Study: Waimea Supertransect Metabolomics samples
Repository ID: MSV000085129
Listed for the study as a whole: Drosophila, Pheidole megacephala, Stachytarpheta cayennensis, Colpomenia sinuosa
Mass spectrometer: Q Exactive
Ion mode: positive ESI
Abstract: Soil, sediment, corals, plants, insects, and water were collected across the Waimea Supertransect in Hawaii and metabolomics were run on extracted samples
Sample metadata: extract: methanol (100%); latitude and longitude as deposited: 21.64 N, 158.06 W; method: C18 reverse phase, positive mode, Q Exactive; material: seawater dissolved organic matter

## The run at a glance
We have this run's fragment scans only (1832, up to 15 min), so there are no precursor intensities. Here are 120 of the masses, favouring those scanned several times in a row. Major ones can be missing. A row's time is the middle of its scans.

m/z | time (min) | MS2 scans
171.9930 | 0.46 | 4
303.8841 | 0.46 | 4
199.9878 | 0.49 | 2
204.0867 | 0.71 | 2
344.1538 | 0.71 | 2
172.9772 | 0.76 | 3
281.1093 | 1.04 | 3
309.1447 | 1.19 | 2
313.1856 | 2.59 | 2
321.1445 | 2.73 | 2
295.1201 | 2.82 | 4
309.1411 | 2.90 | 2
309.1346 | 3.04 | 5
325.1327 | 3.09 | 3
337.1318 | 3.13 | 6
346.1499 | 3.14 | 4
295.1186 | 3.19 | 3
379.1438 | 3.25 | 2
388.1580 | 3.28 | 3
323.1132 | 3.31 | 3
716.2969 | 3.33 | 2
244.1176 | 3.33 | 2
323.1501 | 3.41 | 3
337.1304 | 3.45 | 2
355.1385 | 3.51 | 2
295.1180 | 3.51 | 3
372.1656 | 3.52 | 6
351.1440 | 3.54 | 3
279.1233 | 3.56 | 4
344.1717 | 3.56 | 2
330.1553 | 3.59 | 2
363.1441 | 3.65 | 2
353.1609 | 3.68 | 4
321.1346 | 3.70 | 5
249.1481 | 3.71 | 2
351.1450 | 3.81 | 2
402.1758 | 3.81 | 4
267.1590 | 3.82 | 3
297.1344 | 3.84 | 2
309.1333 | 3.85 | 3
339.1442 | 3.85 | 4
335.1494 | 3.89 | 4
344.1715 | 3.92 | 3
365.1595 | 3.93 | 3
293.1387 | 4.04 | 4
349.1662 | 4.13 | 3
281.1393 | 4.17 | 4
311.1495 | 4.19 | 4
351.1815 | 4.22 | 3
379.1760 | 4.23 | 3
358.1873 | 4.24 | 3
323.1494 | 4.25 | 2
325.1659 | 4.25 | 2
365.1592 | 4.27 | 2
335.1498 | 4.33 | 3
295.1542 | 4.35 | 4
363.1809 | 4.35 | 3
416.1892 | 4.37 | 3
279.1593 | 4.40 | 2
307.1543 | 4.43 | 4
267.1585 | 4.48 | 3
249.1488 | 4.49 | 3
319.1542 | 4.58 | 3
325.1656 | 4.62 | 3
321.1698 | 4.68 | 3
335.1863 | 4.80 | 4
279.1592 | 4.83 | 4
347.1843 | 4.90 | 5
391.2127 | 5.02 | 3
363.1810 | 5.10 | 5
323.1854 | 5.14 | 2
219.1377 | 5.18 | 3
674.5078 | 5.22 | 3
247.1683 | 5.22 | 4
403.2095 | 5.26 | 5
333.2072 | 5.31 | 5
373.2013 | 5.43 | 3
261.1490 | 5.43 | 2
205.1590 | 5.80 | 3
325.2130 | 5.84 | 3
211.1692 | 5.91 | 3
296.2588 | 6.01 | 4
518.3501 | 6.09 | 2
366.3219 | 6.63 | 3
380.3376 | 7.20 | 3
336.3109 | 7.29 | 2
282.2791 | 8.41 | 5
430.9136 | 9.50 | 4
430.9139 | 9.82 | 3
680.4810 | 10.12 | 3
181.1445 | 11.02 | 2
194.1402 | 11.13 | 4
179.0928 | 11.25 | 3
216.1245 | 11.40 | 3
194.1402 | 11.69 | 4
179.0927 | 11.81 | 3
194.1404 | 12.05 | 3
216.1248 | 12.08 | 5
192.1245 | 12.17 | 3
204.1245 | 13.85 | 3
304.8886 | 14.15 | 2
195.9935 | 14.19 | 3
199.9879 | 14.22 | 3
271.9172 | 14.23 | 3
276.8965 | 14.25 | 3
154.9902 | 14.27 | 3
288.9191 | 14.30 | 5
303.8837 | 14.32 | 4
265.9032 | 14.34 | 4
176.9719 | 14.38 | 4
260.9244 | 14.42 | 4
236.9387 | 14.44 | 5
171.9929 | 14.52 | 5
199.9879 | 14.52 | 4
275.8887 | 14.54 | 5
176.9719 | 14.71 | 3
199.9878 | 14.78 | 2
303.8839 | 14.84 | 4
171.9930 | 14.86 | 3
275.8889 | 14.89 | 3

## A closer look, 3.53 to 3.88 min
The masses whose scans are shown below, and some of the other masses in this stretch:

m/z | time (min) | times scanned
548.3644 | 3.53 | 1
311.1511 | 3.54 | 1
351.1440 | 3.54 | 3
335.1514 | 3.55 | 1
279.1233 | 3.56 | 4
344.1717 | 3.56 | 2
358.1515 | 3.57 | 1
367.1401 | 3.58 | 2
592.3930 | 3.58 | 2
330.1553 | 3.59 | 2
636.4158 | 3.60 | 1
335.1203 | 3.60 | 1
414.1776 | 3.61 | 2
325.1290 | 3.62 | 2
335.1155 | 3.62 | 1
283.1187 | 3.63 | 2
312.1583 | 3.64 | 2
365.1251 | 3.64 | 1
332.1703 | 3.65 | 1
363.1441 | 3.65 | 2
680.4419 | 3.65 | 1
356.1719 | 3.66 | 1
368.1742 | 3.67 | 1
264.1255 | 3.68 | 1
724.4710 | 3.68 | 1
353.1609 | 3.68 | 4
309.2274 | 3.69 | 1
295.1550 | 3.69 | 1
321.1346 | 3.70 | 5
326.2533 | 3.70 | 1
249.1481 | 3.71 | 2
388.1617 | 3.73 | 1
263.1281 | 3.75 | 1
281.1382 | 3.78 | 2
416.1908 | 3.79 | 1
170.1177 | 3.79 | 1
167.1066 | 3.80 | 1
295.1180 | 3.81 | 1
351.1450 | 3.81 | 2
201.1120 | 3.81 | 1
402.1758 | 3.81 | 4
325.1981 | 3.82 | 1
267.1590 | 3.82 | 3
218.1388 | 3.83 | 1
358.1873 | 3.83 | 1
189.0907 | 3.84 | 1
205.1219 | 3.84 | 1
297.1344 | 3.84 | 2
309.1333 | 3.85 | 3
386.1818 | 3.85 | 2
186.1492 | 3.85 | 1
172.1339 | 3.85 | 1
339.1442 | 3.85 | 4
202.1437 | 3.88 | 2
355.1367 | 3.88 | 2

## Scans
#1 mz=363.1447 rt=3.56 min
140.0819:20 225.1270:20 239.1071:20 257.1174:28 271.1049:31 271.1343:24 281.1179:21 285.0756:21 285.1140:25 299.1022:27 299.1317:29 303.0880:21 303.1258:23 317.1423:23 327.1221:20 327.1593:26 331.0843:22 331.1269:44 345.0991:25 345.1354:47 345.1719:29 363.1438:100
Ion C19H23O7+, likely [M+H]+ of C19H22O7; structure open.
Chance of each structure for C19H22O7 [M+H]+:
- Nagilactone C, CC(C)c1oc(=O)cc2c1C(O)C1OC(=O)C3(C)C(O)C4OC4C2(C)C13: 23%
- Shinjulactone B, CC1=CC(=O)OC1C1(C)CC2OC(=O)CC3C(C)C(=O)C(O)=C1C23CO: 4%
- other: 73%
Fragment ions:
- 363.1438 precursor
- 345.1354 C19H21O6+ (loss of H2O)
- 327.1221 C19H19O5+ (loss of 2 H2O)
- 303.0880 C16H15O6+ (loss of C3H8O)
- 285.1140 C17H17O4+ (loss of C2H6O3)
- 285.0756 C16H13O5+
- 281.1179 C18H17O3+
- 271.1343 C17H19O3+ (loss of C2H4O4)
- 257.1174 C16H17O3+ (loss of C3H6O4)
- 239.1071 C16H15O2+ (loss of C3H8O5)
- 225.1270 C16H17O+ (loss of C3H6O6)

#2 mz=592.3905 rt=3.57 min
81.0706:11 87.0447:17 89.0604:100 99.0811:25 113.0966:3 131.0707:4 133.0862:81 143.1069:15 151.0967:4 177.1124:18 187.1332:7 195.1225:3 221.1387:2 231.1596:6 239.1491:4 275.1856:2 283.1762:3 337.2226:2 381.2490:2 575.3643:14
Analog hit: dodecaethylene glycol | OCCOCCOCCOCCOCCOCCOCCOCCOCCOCCOCCOCCO | [M+NH4]+ | delta +28.0313 | +C2H4. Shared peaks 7, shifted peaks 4. Ion C26H58NO13+, neutral C26H54O13. Treat the relationship as a lead only.
Fragment ions:
- 575.3643 C26H55O13+ (loss of NH3)
- 221.1387 C10H21O5+
- 177.1124 C8H17O4+
- 133.0862 C6H13O3+
- 131.0707 C6H11O3+
- 89.0604 C4H9O2+
- 87.0447 C4H7O2+

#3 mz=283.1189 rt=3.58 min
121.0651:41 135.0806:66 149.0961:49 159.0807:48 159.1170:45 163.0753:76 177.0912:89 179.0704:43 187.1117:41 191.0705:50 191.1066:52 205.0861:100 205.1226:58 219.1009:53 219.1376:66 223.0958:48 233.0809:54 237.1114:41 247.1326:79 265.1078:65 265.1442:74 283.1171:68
[M+H]+ of C14H18O6; a weak lead is CC1CCC2C(=O)C(=O)OC3OC4(C)CCC1C32OO4 or something close to it.
Chance of each structure for C14H18O6 [M+H]+:
- CC1CCC2C(=O)C(=O)OC3OC4(C)CCC1C32OO4: 21%
- other: 79%
Fragment ions:
- 283.1171 precursor
- 265.1078 C14H17O5+ (loss of H2O)
- 233.0809 C13H13O4+
- 205.1226 C13H17O2+ (loss of CH2O4)
- 205.0861 C12H13O3+ (loss of C2H6O3)
- 191.1066 C12H15O2+ (loss of C2H4O4)
- 191.0705 C11H11O3+ (loss of C3H8O3)
- 187.1117 C13H15O+ (loss of CH4O5)
- 179.0704 C10H11O3+ (loss of C4H8O3)
- 177.0912 C11H13O2+ (loss of C3H6O4)
- 163.0753 C10H11O2+ (loss of C4H8O4)
- 159.1170 C12H15+ (loss of C2H4O6)
- 159.0807 C11H11O+ (loss of C3H8O5)
- 149.0961 C10H13O+ (loss of C4H6O5)
- 135.0806 C9H11O+ (loss of C5H8O5)
- 121.0651 C8H9O+ (loss of C6H10O5)

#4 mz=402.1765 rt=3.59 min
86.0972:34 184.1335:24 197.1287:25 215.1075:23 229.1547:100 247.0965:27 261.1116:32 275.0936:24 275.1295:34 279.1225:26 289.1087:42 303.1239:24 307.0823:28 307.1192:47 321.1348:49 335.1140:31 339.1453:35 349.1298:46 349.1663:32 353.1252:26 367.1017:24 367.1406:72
The ion is C18H28NO9+.
Fragment ions:
- 367.1406 C18H23O8+ (loss of H2O + NH3)
- 353.1252 C17H21O8+
- 349.1298 C18H21O7+ (loss of 2 H2O + NH3)
- 339.1453 C17H23O7+ (loss of CH5NO2)
- 335.1140 C17H19O7+
- 321.1348 C17H21O6+
- 307.1192 C16H19O6+
- 307.0823 C15H15O7+
- 303.1239 C17H19O5+
- 289.1087 C16H17O5+
- 279.1225 C15H19O5+ (loss of C3H9NO4)
- 275.1295 C16H19O4+
- 275.0936 C15H15O5+
- 261.1116 C15H17O4+
- 215.1075 C14H15O2+
- 184.1335 C10H18NO2+

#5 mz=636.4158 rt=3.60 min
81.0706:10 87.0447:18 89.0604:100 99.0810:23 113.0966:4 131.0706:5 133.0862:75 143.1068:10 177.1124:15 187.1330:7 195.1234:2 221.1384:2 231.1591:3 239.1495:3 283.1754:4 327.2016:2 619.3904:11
Ion C28H62NO14+, likely [M+NH4]+ of C28H58O14; structure open.
Fragment ions:
- 619.3904 C28H59O14+ (loss of NH3)
- 187.1330 C10H19O3+
- 177.1124 C8H17O4+
- 143.1068 C8H15O2+
- 133.0862 C6H13O3+
- 131.0706 C6H11O3+
- 99.0810 C6H11O+
- 89.0604 C4H9O2+
- 87.0447 C4H7O2+
- 81.0706 C6H9+

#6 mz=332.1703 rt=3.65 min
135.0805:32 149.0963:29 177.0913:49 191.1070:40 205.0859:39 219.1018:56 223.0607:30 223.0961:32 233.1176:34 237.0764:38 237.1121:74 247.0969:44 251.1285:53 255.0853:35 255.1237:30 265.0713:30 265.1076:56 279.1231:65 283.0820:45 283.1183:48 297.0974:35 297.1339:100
Ion C15H26NO7+, likely [M+NH4]+ of C15H22O7; structure open.
Chance of each structure for C15H22O7 [M+NH4]+:
- COC(=O)C(C)C1CCC(=O)C2CCC3(C)OOC21C(O)O3: 19%
- other: 81%
Fragment ions:
- 297.1339 C15H21O6+ (loss of H2O + NH3)
- 283.1183 C14H19O6+
- 279.1231 C15H19O5+ (loss of 2 H2O + NH3)
- 265.1076 C14H17O5+
- 255.1237 C13H19O5+ (loss of C2H7NO2)
- 251.1285 C14H19O4+
- 247.0969 C14H15O4+
- 237.1121 C13H17O4+
- 237.0764 C12H13O5+
- 233.1176 C14H17O3+
- 223.0961 C12H15O4+
- 219.1018 C13H15O3+
- 205.0859 C12H13O3+
- 191.1070 C12H15O2+
- 177.0913 C11H13O2+
- 149.0963 C10H13O+ (loss of C5H13NO6)
- 135.0805 C9H11O+ (loss of C6H15NO6)

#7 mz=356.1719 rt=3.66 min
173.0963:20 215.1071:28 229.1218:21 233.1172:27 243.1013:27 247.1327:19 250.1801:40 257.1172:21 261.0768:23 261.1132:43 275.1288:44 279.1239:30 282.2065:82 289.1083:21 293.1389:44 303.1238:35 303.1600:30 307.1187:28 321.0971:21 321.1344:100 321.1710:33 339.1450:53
Reads as calcium adduct ion (CaC13H32O8+).

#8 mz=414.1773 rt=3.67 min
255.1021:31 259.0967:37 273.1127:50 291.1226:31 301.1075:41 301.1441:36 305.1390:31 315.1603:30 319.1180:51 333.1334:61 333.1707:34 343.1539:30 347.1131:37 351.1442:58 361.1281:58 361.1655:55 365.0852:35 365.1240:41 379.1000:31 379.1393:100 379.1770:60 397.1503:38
Ion C19H28NO9+, likely [M+NH4]+ of C19H24O9; structure open.
Fragment ions:
- 397.1503 C19H25O9+ (loss of NH3)
- 379.1393 C19H23O8+ (loss of H2O + NH3)
- 365.1240 C18H21O8+
- 361.1281 C19H21O7+ (loss of 2 H2O + NH3)
- 351.1442 C18H23O7+ (loss of CH5NO2)
- 347.1131 C18H19O7+
- 333.1334 C18H21O6+
- 319.1180 C17H19O6+
- 305.1390 C17H21O5+ (loss of C2H7NO4)
- 301.1441 C18H21O4+
- 301.1075 C17H17O5+
- 291.1226 C16H19O5+ (loss of C3H9NO4)
- 273.1127 C16H17O4+
- 255.1021 C16H15O3+

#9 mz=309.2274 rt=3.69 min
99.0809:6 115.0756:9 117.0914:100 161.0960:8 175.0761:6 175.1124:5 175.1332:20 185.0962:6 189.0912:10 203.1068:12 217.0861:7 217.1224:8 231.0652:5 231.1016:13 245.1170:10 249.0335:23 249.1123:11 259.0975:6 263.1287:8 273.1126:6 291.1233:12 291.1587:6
[M+H]+ of C15H32O6; a weak lead is PPG (5), CC(O)COC(C)COC(C)COC(C)COC(C)CO or something close to it.
Fragment ions:
- 175.1332 C9H19O3+ (loss of C6H14O3)
- 161.0960 C11H13O+
- 117.0914 C6H13O2+ (loss of C9H20O4)
- 115.0756 C6H11O2+
- 99.0809 C6H11O+

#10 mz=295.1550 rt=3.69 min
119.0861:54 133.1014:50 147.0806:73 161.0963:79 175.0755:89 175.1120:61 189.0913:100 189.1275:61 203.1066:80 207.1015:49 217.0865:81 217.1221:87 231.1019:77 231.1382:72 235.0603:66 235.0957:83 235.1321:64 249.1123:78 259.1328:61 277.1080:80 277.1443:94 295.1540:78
Ion C16H23O5+, likely [M+H]+ of C16H22O5; structure open.
Fragment ions:
- 295.1540 precursor
- 277.1443 C16H21O4+ (loss of H2O)
- 259.1328 C16H19O3+ (loss of 2 H2O)
- 249.1123 C14H17O4+ (loss of C2H6O)
- 231.1382 C15H19O2+ (loss of CH2O2 + H2O)
- 231.1019 C14H15O3+
- 217.1221 C14H17O2+ (loss of C2H6O3)
- 217.0865 C13H13O3+
- 207.1015 C12H15O3+ (loss of C4H8O2)
- 203.1066 C13H15O2+ (loss of C3H8O3)
- 189.1275 C13H17O+ (loss of C3H6O4)
- 189.0913 C12H13O2+ (loss of C4H10O3)
- 175.1120 C12H15O+ (loss of C4H8O4)
- 175.0755 C11H11O2+ (loss of C5H12O3)
- 161.0963 C11H13O+ (loss of C5H10O4)
- 147.0806 C10H11O+ (loss of C6H12O4)
- 133.1014 C10H13+ (loss of C6H10O5)
- 119.0861 C9H11+ (loss of C7H12O5)

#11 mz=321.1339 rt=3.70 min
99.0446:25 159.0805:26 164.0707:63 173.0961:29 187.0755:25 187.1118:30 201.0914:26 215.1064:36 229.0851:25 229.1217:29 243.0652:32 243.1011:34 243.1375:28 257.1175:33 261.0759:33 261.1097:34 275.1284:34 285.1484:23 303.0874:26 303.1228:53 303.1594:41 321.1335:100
The ion is C17H21O6+.
Fragment ions:
- 321.1335 precursor
- 303.1228 C17H19O5+ (loss of H2O)
- 275.1284 C16H19O4+ (loss of CH2O2)
- 261.0759 C14H13O5+ (loss of C3H8O)
- 257.1175 C16H17O3+ (loss of CH2O2 + H2O)
- 243.1375 C16H19O2+ (loss of CH2O4)
- 243.1011 C15H15O3+ (loss of C2H6O3)
- 243.0652 C14H11O4+
- 215.1064 C14H15O2+ (loss of C3H6O4)
- 201.0914 C13H13O2+ (loss of C4H8O4)
- 187.1118 C13H15O+ (loss of C4H6O5)
- 187.0755 C12H11O2+ (loss of C5H10O4)
- 173.0961 C12H13O+ (loss of C5H8O5)
- 159.0805 C11H11O+ (loss of C6H10O5)
- 99.0446 C5H7O2+

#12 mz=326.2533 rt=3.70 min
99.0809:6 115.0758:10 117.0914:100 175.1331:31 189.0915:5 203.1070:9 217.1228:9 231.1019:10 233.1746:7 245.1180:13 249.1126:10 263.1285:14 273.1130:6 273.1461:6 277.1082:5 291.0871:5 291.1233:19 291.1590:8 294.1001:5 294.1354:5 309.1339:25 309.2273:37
Appears at about the same time as scan 9, and the two masses fit one molecule, C15H32O6, as [M+H]+ there and [M+NH4]+ here. So this ion is probably C15H36NO6+.
Fragment ions:
- 309.2273 C15H33O6+ (loss of NH3)
- 233.1746 C12H25O4+
- 175.1331 C9H19O3+
- 117.0914 C6H13O2+
- 115.0758 C6H11O2+
- 99.0809 C6H11O+

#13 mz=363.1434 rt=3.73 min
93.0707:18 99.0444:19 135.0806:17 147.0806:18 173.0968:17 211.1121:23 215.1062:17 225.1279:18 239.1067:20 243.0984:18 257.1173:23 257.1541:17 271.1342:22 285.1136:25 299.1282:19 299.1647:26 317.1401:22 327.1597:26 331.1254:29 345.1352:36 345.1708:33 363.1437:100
The ion is C19H23O7+.
Fragment ions:
- 363.1437 precursor
- 345.1352 C19H21O6+ (loss of H2O)
- 317.1401 C18H21O5+ (loss of CH2O2)
- 299.1282 C18H19O4+ (loss of CH2O2 + H2O)
- 285.1136 C17H17O4+ (loss of C2H6O3)
- 271.1342 C17H19O3+ (loss of C2H4O4)
- 257.1541 C17H21O2+ (loss of C2H2O5)
- 257.1173 C16H17O3+ (loss of C3H6O4)
- 239.1067 C16H15O2+ (loss of C3H8O5)
- 225.1279 C16H17O+ (loss of C3H6O6)
- 215.1062 C14H15O2+ (loss of C5H8O5)
- 211.1121 C15H15O+ (loss of C4H8O6)
- 173.0968 C12H13O+ (loss of C7H10O6)
- 147.0806 C10H11O+
- 135.0806 C9H11O+
- 99.0444 C5H7O2+
- 93.0707 C7H9+

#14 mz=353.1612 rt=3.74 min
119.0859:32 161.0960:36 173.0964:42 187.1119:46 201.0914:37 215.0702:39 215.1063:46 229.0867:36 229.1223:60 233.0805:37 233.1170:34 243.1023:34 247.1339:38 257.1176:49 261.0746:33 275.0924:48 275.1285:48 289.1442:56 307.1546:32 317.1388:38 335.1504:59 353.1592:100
Ion C18H25O7+, likely [M+H]+ of C18H24O7; structure open.
Fragment ions:
- 353.1592 precursor
- 335.1504 C18H23O6+ (loss of H2O)
- 317.1388 C18H21O5+ (loss of 2 H2O)
- 307.1546 C17H23O5+ (loss of CH2O2)
- 289.1442 C17H21O4+ (loss of CH2O2 + H2O)
- 275.1285 C16H19O4+ (loss of C2H6O3)
- 275.0924 C15H15O5+
- 257.1176 C16H17O3+
- 247.1339 C15H19O3+ (loss of C3H6O4)
- 243.1023 C15H15O3+
- 233.1170 C14H17O3+ (loss of C4H8O4)
- 233.0805 C13H13O4+ (loss of C5H12O3)
- 229.1223 C15H17O2+ (loss of C3H8O5)
- 215.1063 C14H15O2+ (loss of C4H10O5)
- 201.0914 C13H13O2+ (loss of C5H12O5)
- 187.1119 C13H15O+ (loss of C5H10O6)
- 173.0964 C12H13O+ (loss of C6H12O6)
- 161.0960 C11H13O+ (loss of C7H12O6)
- 119.0859 C9H11+

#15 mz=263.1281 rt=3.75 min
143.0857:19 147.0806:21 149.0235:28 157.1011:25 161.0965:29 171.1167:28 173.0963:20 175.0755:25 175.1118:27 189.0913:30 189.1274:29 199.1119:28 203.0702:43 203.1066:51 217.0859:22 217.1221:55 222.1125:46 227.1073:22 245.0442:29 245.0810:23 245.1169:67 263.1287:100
The ion is C15H19O4+.
Fragment ions:
- 263.1287 precursor
- 245.1169 C15H17O3+ (loss of H2O)
- 227.1073 C15H15O2+ (loss of 2 H2O)
- 217.1221 C14H17O2+ (loss of CH2O2)
- 217.0859 C13H13O3+ (loss of C2H6O)
- 203.1066 C13H15O2+ (loss of C2H4O2)
- 203.0702 C12H11O3+ (loss of C3H8O)
- 199.1119 C14H15O+ (loss of CH2O2 + H2O)
- 189.1274 C13H17O+ (loss of C2H2O3)
- 189.0913 C12H13O2+ (loss of C3H6O2)
- 175.1118 C12H15O+ (loss of C3H4O3)
- 175.0755 C11H11O2+ (loss of C4H8O2)
- 173.0963 C12H13O+ (loss of C3H6O3)
- 171.1167 C13H15+ (loss of C2H4O4)
- 161.0965 C11H13O+ (loss of C4H6O3)
- 157.1011 C12H13+ (loss of C3H6O4)
- 149.0235 C8H5O3+ (loss of C7H14O)
- 147.0806 C10H11O+ (loss of C5H8O3)
- 143.0857 C11H11+ (loss of C4H8O4)

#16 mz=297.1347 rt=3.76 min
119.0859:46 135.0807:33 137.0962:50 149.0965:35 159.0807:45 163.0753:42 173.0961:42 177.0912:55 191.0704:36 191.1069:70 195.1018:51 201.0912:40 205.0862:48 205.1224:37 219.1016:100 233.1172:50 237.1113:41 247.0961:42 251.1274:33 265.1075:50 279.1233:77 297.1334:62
Ion C15H21O6+, likely [M+H]+ of C15H20O6; structure open.
Fragment ions:
- 297.1334 precursor
- 279.1233 C15H19O5+ (loss of H2O)
- 265.1075 C14H17O5+ (loss of CH4O)
- 251.1274 C14H19O4+ (loss of CH2O2)
- 247.0961 C14H15O4+
- 233.1172 C14H17O3+ (loss of CH2O2 + H2O)
- 219.1016 C13H15O3+ (loss of C2H6O3)
- 205.1224 C13H17O2+ (loss of C2H4O4)
- 205.0862 C12H13O3+ (loss of C3H8O3)
- 201.0912 C13H13O2+
- 195.1018 C11H15O3+ (loss of C4H6O3)
- 191.1069 C12H15O2+ (loss of C3H6O4)
- 191.0704 C11H11O3+ (loss of C4H10O3)
- 177.0912 C11H13O2+ (loss of C4H8O4)
- 173.0961 C12H13O+ (loss of C3H8O5)
- 163.0753 C10H11O2+ (loss of C5H10O4)
- 159.0807 C11H11O+ (loss of C4H10O5)
- 149.0965 C10H13O+ (loss of C5H8O5)
- 137.0962 C9H13O+ (loss of C6H8O5)
- 135.0807 C9H11O+ (loss of C6H10O5)
- 119.0859 C9H11+ (loss of C6H10O6)

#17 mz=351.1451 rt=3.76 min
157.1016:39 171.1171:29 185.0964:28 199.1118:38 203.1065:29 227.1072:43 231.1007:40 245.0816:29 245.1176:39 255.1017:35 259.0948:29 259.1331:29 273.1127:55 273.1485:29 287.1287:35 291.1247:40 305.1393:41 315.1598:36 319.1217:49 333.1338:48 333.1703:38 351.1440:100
Ion C18H23O7+, likely [M+H]+ of C18H22O7; structure open.
Fragment ions:
- 351.1440 precursor
- 333.1338 C18H21O6+ (loss of H2O)
- 305.1393 C17H21O5+ (loss of CH2O2)
- 291.1247 C16H19O5+ (loss of C2H4O2)
- 287.1287 C17H19O4+ (loss of CH2O2 + H2O)
- 273.1485 C17H21O3+ (loss of CH2O4)
- 273.1127 C16H17O4+ (loss of C2H6O3)
- 259.1331 C16H19O3+ (loss of C2H4O4)
- 255.1017 C16H15O3+
- 245.1176 C15H17O3+ (loss of C3H6O4)
- 245.0816 C14H13O4+ (loss of C4H10O3)
- 227.1072 C15H15O2+ (loss of C3H8O5)
- 203.1065 C13H15O2+ (loss of C5H8O5)
- 199.1118 C14H15O+ (loss of C4H8O6)
- 185.0964 C13H13O+ (loss of C5H10O6)
- 171.1171 C13H15+ (loss of C5H8O7)
- 157.1016 C12H13+ (loss of C6H10O7)

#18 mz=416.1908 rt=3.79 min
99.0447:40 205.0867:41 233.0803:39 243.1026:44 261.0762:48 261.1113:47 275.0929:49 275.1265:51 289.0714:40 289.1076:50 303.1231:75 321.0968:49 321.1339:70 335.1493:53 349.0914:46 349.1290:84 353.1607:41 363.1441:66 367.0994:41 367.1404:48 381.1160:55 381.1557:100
Ion C19H30NO9+, likely [M+NH4]+ of C19H26O9; structure open.
Fragment ions:
- 381.1557 C19H25O8+ (loss of H2O + NH3)
- 367.1404 C18H23O8+
- 363.1441 C19H23O7+ (loss of 2 H2O + NH3)
- 353.1607 C18H25O7+ (loss of CH5NO2)
- 349.1290 C18H21O7+
- 335.1493 C18H23O6+
- 321.1339 C17H21O6+
- 321.0968 C16H17O7+
- 303.1231 C17H19O5+
- 289.1076 C16H17O5+
- 205.0867 C12H13O3+
- 99.0447 C5H7O2+

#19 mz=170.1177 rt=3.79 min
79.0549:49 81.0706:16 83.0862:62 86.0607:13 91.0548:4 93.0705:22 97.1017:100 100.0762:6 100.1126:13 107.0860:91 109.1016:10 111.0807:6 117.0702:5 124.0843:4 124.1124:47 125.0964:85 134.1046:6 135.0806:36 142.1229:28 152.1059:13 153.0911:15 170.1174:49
The ion is C9H16NO2+. Possibly formed in the source.
Fragment ions:
- 170.1174 precursor
- 153.0911 C9H13O2+ (loss of NH3)
- 142.1229 C8H16NO+ (loss of CO)
- 135.0806 C9H11O+ (loss of H2O + NH3)
- 125.0964 C8H13O+ (loss of CH3NO)
- 124.1124 C8H14N+ (loss of CH2O2)
- 117.0702 C9H9+ (loss of 2 H2O + NH3)
- 111.0807 C7H11O+ (loss of C2H5NO)
- 109.1016 C8H13+ (loss of CH3NO2)
- 107.0860 C8H11+ (loss of CH5NO2)
- 100.1126 C6H14N+ (loss of C3H2O2)
- 100.0762 C5H10NO+ (loss of C4H6O)
- 97.1017 C7H13+ (loss of C2H3NO2)
- 93.0705 C7H9+ (loss of C2H7NO2)
- 91.0548 C7H7+
- 86.0607 C4H8NO+ (loss of C5H8O)
- 83.0862 C6H11+ (loss of C3H5NO2)
- 81.0706 C6H9+ (loss of C3H7NO2)
- 79.0549 C6H7+ (loss of C3H9NO2)

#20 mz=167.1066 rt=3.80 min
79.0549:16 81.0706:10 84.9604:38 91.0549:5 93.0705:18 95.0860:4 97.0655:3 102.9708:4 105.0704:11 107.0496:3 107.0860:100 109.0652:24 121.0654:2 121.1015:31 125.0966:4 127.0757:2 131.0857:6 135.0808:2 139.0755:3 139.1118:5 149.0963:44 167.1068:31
The ion is C10H15O2+.
Fragment ions:
- 167.1068 precursor
- 149.0963 C10H13O+ (loss of H2O)
- 139.1118 C9H15O+ (loss of CO)
- 131.0857 C10H11+ (loss of 2 H2O)
- 125.0966 C8H13O+ (loss of C2H2O)
- 121.1015 C9H13+ (loss of CH2O2)
- 109.0652 C7H9O+ (loss of C3H6O)
- 107.0860 C8H11+ (loss of C2H4O2)
- 105.0704 C8H9+ (loss of C2H6O2)
- 95.0860 C7H11+ (loss of C3H4O2)
- 93.0705 C7H9+ (loss of C3H6O2)
- 91.0549 C7H7+ (loss of C3H8O2)
- 81.0706 C6H9+ (loss of C4H6O2)
- 79.0549 C6H7+ (loss of C4H8O2)

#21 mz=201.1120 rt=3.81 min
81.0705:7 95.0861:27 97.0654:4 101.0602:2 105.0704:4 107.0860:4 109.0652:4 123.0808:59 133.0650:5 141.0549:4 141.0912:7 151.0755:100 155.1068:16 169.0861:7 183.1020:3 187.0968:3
The ion is C10H17O4+.
Fragment ions:
- 169.0861 C9H13O3+ (loss of CH4O)
- 155.1068 C9H15O2+ (loss of CH2O2)
- 151.0755 C9H11O2+
- 141.0912 C8H13O2+ (loss of C2H4O2)
- 133.0650 C9H9O+
- 123.0808 C8H11O+ (loss of C2H6O3)
- 105.0704 C8H9+
- 95.0861 C7H11+ (loss of C3H6O4)
- 81.0705 C6H9+ (loss of C4H8O4)

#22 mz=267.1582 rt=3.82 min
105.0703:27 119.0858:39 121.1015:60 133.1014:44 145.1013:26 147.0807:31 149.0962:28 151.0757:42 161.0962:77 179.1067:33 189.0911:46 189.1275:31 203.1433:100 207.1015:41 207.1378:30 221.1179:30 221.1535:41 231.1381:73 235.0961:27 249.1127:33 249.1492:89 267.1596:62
The ion is C15H23O4+. Class: Prenol lipids.
Fragment ions:
- 267.1596 precursor
- 249.1492 C15H21O3+ (loss of H2O)
- 231.1381 C15H19O2+ (loss of 2 H2O)
- 221.1535 C14H21O2+ (loss of CH2O2)
- 221.1179 C13H17O3+ (loss of C2H6O)
- 207.1378 C13H19O2+ (loss of C2H4O2)
- 207.1015 C12H15O3+ (loss of C3H8O)
- 203.1433 C14H19O+ (loss of CH2O2 + H2O)
- 189.1275 C13H17O+ (loss of C2H6O3)
- 189.0911 C12H13O2+
- 179.1067 C11H15O2+ (loss of C4H8O2)
- 161.0962 C11H13O+ (loss of C4H10O3)
- 151.0757 C9H11O2+ (loss of C6H12O2)
- 149.0962 C10H13O+ (loss of C5H10O3)
- 147.0807 C10H11O+ (loss of C5H12O3)
- 145.1013 C11H13+ (loss of C4H10O4)
- 133.1014 C10H13+ (loss of C5H10O4)
- 121.1015 C9H13+ (loss of C6H10O4)
- 119.0858 C9H11+ (loss of C6H12O4)
- 105.0703 C8H9+ (loss of C7H14O4)

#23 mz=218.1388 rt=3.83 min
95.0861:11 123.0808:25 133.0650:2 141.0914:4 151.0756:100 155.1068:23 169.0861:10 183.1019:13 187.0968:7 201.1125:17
The ion is C10H20NO4+.
Fragment ions:
- 201.1125 C10H17O4+ (loss of NH3)
- 187.0968 C9H15O4+ (loss of CH5N)
- 183.1019 C10H15O3+ (loss of H2O + NH3)
- 169.0861 C9H13O3+
- 155.1068 C9H15O2+ (loss of CH5NO2)
- 151.0756 C9H11O2+
- 141.0914 C8H13O2+ (loss of C2H7NO2)
- 123.0808 C8H11O+
- 95.0861 C7H11+ (loss of C3H9NO4)

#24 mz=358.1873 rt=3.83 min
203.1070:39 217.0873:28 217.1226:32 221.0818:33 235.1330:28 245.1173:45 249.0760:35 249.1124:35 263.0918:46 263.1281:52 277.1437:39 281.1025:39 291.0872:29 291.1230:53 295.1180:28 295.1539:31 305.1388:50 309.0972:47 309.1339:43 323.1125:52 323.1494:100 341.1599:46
Ion C17H28NO7+, likely [M+NH4]+ of C17H24O7; structure open.
Fragment ions:
- 341.1599 C17H25O7+ (loss of NH3)
- 323.1494 C17H23O6+ (loss of H2O + NH3)
- 309.1339 C16H21O6+
- 305.1388 C17H21O5+ (loss of 2 H2O + NH3)
- 295.1539 C16H23O5+ (loss of CH5NO2)
- 295.1180 C15H19O6+
- 291.1230 C16H19O5+
- 281.1025 C14H17O6+
- 277.1437 C16H21O4+
- 263.1281 C15H19O4+
- 263.0918 C14H15O5+
- 249.1124 C14H17O4+
- 245.1173 C15H17O3+
- 235.1330 C14H19O3+ (loss of C3H9NO4)
- 217.1226 C14H17O2+

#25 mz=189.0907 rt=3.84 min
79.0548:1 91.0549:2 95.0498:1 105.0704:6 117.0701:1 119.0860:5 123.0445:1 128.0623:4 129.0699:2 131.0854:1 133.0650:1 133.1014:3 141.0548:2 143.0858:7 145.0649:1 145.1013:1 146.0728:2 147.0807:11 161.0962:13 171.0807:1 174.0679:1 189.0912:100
The ion is C12H13O2+.
Fragment ions:
- 189.0912 precursor
- 171.0807 C12H11O+ (loss of H2O)
- 161.0962 C11H13O+ (loss of CO)
- 147.0807 C10H11O+ (loss of C2H2O)
- 146.0728 C10H10O+•
- 145.1013 C11H13+ (loss of CO2)
- 145.0649 C10H9O+ (loss of C2H4O)
- 143.0858 C11H11+ (loss of CH2O2)
- 133.1014 C10H13+ (loss of C2O2)
- 133.0650 C9H9O+ (loss of C3H4O)
- 131.0854 C10H11+ (loss of C2H2O2)
- 129.0699 C10H9+ (loss of C2H4O2)
- 128.0623 C10H8+•
- 123.0445 C7H7O2+ (loss of C5H6)
- 119.0860 C9H11+ (loss of C3H2O2)
- 117.0701 C9H9+ (loss of C3H4O2)
- 105.0704 C8H9+ (loss of C4H4O2)
- 95.0498 C6H7O+ (loss of C6H6O)
- 91.0549 C7H7+ (loss of C5H6O2)
- 79.0548 C6H7+ (loss of C6H6O2)

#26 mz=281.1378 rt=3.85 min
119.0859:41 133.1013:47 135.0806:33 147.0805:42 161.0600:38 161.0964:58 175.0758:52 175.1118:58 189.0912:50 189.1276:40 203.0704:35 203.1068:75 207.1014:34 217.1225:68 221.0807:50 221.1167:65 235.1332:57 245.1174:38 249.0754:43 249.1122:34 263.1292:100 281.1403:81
The ion is C15H21O5+.
Fragment ions:
- 281.1403 precursor
- 263.1292 C15H19O4+ (loss of H2O)
- 249.1122 C14H17O4+ (loss of CH4O)
- 245.1174 C15H17O3+ (loss of 2 H2O)
- 235.1332 C14H19O3+ (loss of CH2O2)
- 221.1167 C13H17O3+ (loss of C2H4O2)
- 221.0807 C12H13O4+ (loss of C3H8O)
- 217.1225 C14H17O2+ (loss of CH2O2 + H2O)
- 207.1014 C12H15O3+ (loss of C3H6O2)
- 203.1068 C13H15O2+ (loss of C2H6O3)
- 203.0704 C12H11O3+
- 189.1276 C13H17O+ (loss of C2H4O4)
- 189.0912 C12H13O2+ (loss of C3H8O3)
- 175.1118 C12H15O+ (loss of C3H6O4)
- 175.0758 C11H11O2+ (loss of C4H10O3)
- 161.0964 C11H13O+ (loss of C4H8O4)
- 161.0600 C10H9O2+ (loss of C5H12O3)
- 147.0805 C10H11O+ (loss of C5H10O4)
- 135.0806 C9H11O+ (loss of C6H10O4)
- 133.1013 C10H13+ (loss of C5H8O5)
- 119.0859 C9H11+ (loss of C6H10O5)

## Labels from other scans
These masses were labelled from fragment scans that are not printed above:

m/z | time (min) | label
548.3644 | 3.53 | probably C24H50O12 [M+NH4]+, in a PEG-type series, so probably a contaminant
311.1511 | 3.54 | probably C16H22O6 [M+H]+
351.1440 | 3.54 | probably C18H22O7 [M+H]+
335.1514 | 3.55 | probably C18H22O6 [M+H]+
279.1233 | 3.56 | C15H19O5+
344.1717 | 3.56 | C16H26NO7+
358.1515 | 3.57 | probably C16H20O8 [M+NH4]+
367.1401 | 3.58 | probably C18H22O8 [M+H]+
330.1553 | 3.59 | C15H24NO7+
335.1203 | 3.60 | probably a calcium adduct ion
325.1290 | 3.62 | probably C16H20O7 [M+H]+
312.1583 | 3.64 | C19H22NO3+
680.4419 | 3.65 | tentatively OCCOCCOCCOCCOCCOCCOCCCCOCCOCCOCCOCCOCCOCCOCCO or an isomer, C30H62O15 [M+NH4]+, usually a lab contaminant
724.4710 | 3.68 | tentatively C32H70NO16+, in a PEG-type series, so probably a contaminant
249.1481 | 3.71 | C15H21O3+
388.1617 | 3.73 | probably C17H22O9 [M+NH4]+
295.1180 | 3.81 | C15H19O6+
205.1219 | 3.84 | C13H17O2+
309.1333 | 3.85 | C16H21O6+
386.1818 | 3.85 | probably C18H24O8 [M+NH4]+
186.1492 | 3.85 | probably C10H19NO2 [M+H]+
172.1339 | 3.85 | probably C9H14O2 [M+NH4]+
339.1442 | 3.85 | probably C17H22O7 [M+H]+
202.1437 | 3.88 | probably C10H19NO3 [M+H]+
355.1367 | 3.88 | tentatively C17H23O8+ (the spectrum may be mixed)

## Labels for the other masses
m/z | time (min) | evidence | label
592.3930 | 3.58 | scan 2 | probably C26H54O13 [M+NH4]+, in a PEG-type series, so probably a contaminant
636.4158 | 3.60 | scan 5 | probably C28H58O14 [M+NH4]+, in a PEG-type series, so probably a contaminant
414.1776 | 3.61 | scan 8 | probably C19H24O9 [M+NH4]+
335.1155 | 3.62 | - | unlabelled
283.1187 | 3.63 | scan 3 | tentatively CC1CCC2C(=O)C(=O)OC3OC4(C)CCC1C32OO4 or an isomer, C14H18O6 [M+H]+
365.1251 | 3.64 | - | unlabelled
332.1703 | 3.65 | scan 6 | probably C15H22O7 [M+NH4]+
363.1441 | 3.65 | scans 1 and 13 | probably C19H22O7 [M+H]+
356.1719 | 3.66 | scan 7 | probably a calcium adduct ion
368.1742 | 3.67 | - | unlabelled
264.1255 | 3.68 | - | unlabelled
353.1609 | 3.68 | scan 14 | probably C18H24O7 [M+H]+
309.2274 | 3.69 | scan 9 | tentatively PPG (5) or an isomer, C15H32O6 [M+H]+, usually a lab contaminant
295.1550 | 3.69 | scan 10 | probably C16H22O5 [M+H]+
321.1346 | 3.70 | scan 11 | C17H21O6+
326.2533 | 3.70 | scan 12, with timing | probably [M+NH4]+ of the molecule that gives 309.2274 (tentatively PPG (5) or an isomer), usually a lab contaminant
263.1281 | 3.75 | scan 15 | C15H19O4+
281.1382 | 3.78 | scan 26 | C15H21O5+
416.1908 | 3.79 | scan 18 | probably C19H26O9 [M+NH4]+
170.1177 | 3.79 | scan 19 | C9H16NO2+
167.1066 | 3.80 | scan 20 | C10H15O2+
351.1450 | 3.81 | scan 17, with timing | probably [M+H-H2O]+ of the molecule that gives 386.1818 (C18H24O8)
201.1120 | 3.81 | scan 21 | C10H17O4+
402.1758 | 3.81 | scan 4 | C18H28NO9+
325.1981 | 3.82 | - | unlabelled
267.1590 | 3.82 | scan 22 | C15H23O4+
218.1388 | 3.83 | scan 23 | C10H20NO4+
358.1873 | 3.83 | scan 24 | probably C17H24O7 [M+NH4]+
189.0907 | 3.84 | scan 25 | C12H13O2+
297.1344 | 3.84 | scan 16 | probably C15H20O6 [M+H]+

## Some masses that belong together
- At 3.69 min, 2 masses probably come from one molecule, tentatively PPG (5) or an isomer (C15H32O6), usually a lab contaminant: 309.2274 [M+H]+ and 326.2533 [M+NH4]+.
- At 3.85 min, 2 masses probably come from one molecule, C18H24O8: 386.1818 [M+NH4]+ and 351.1450 [M+H-H2O]+.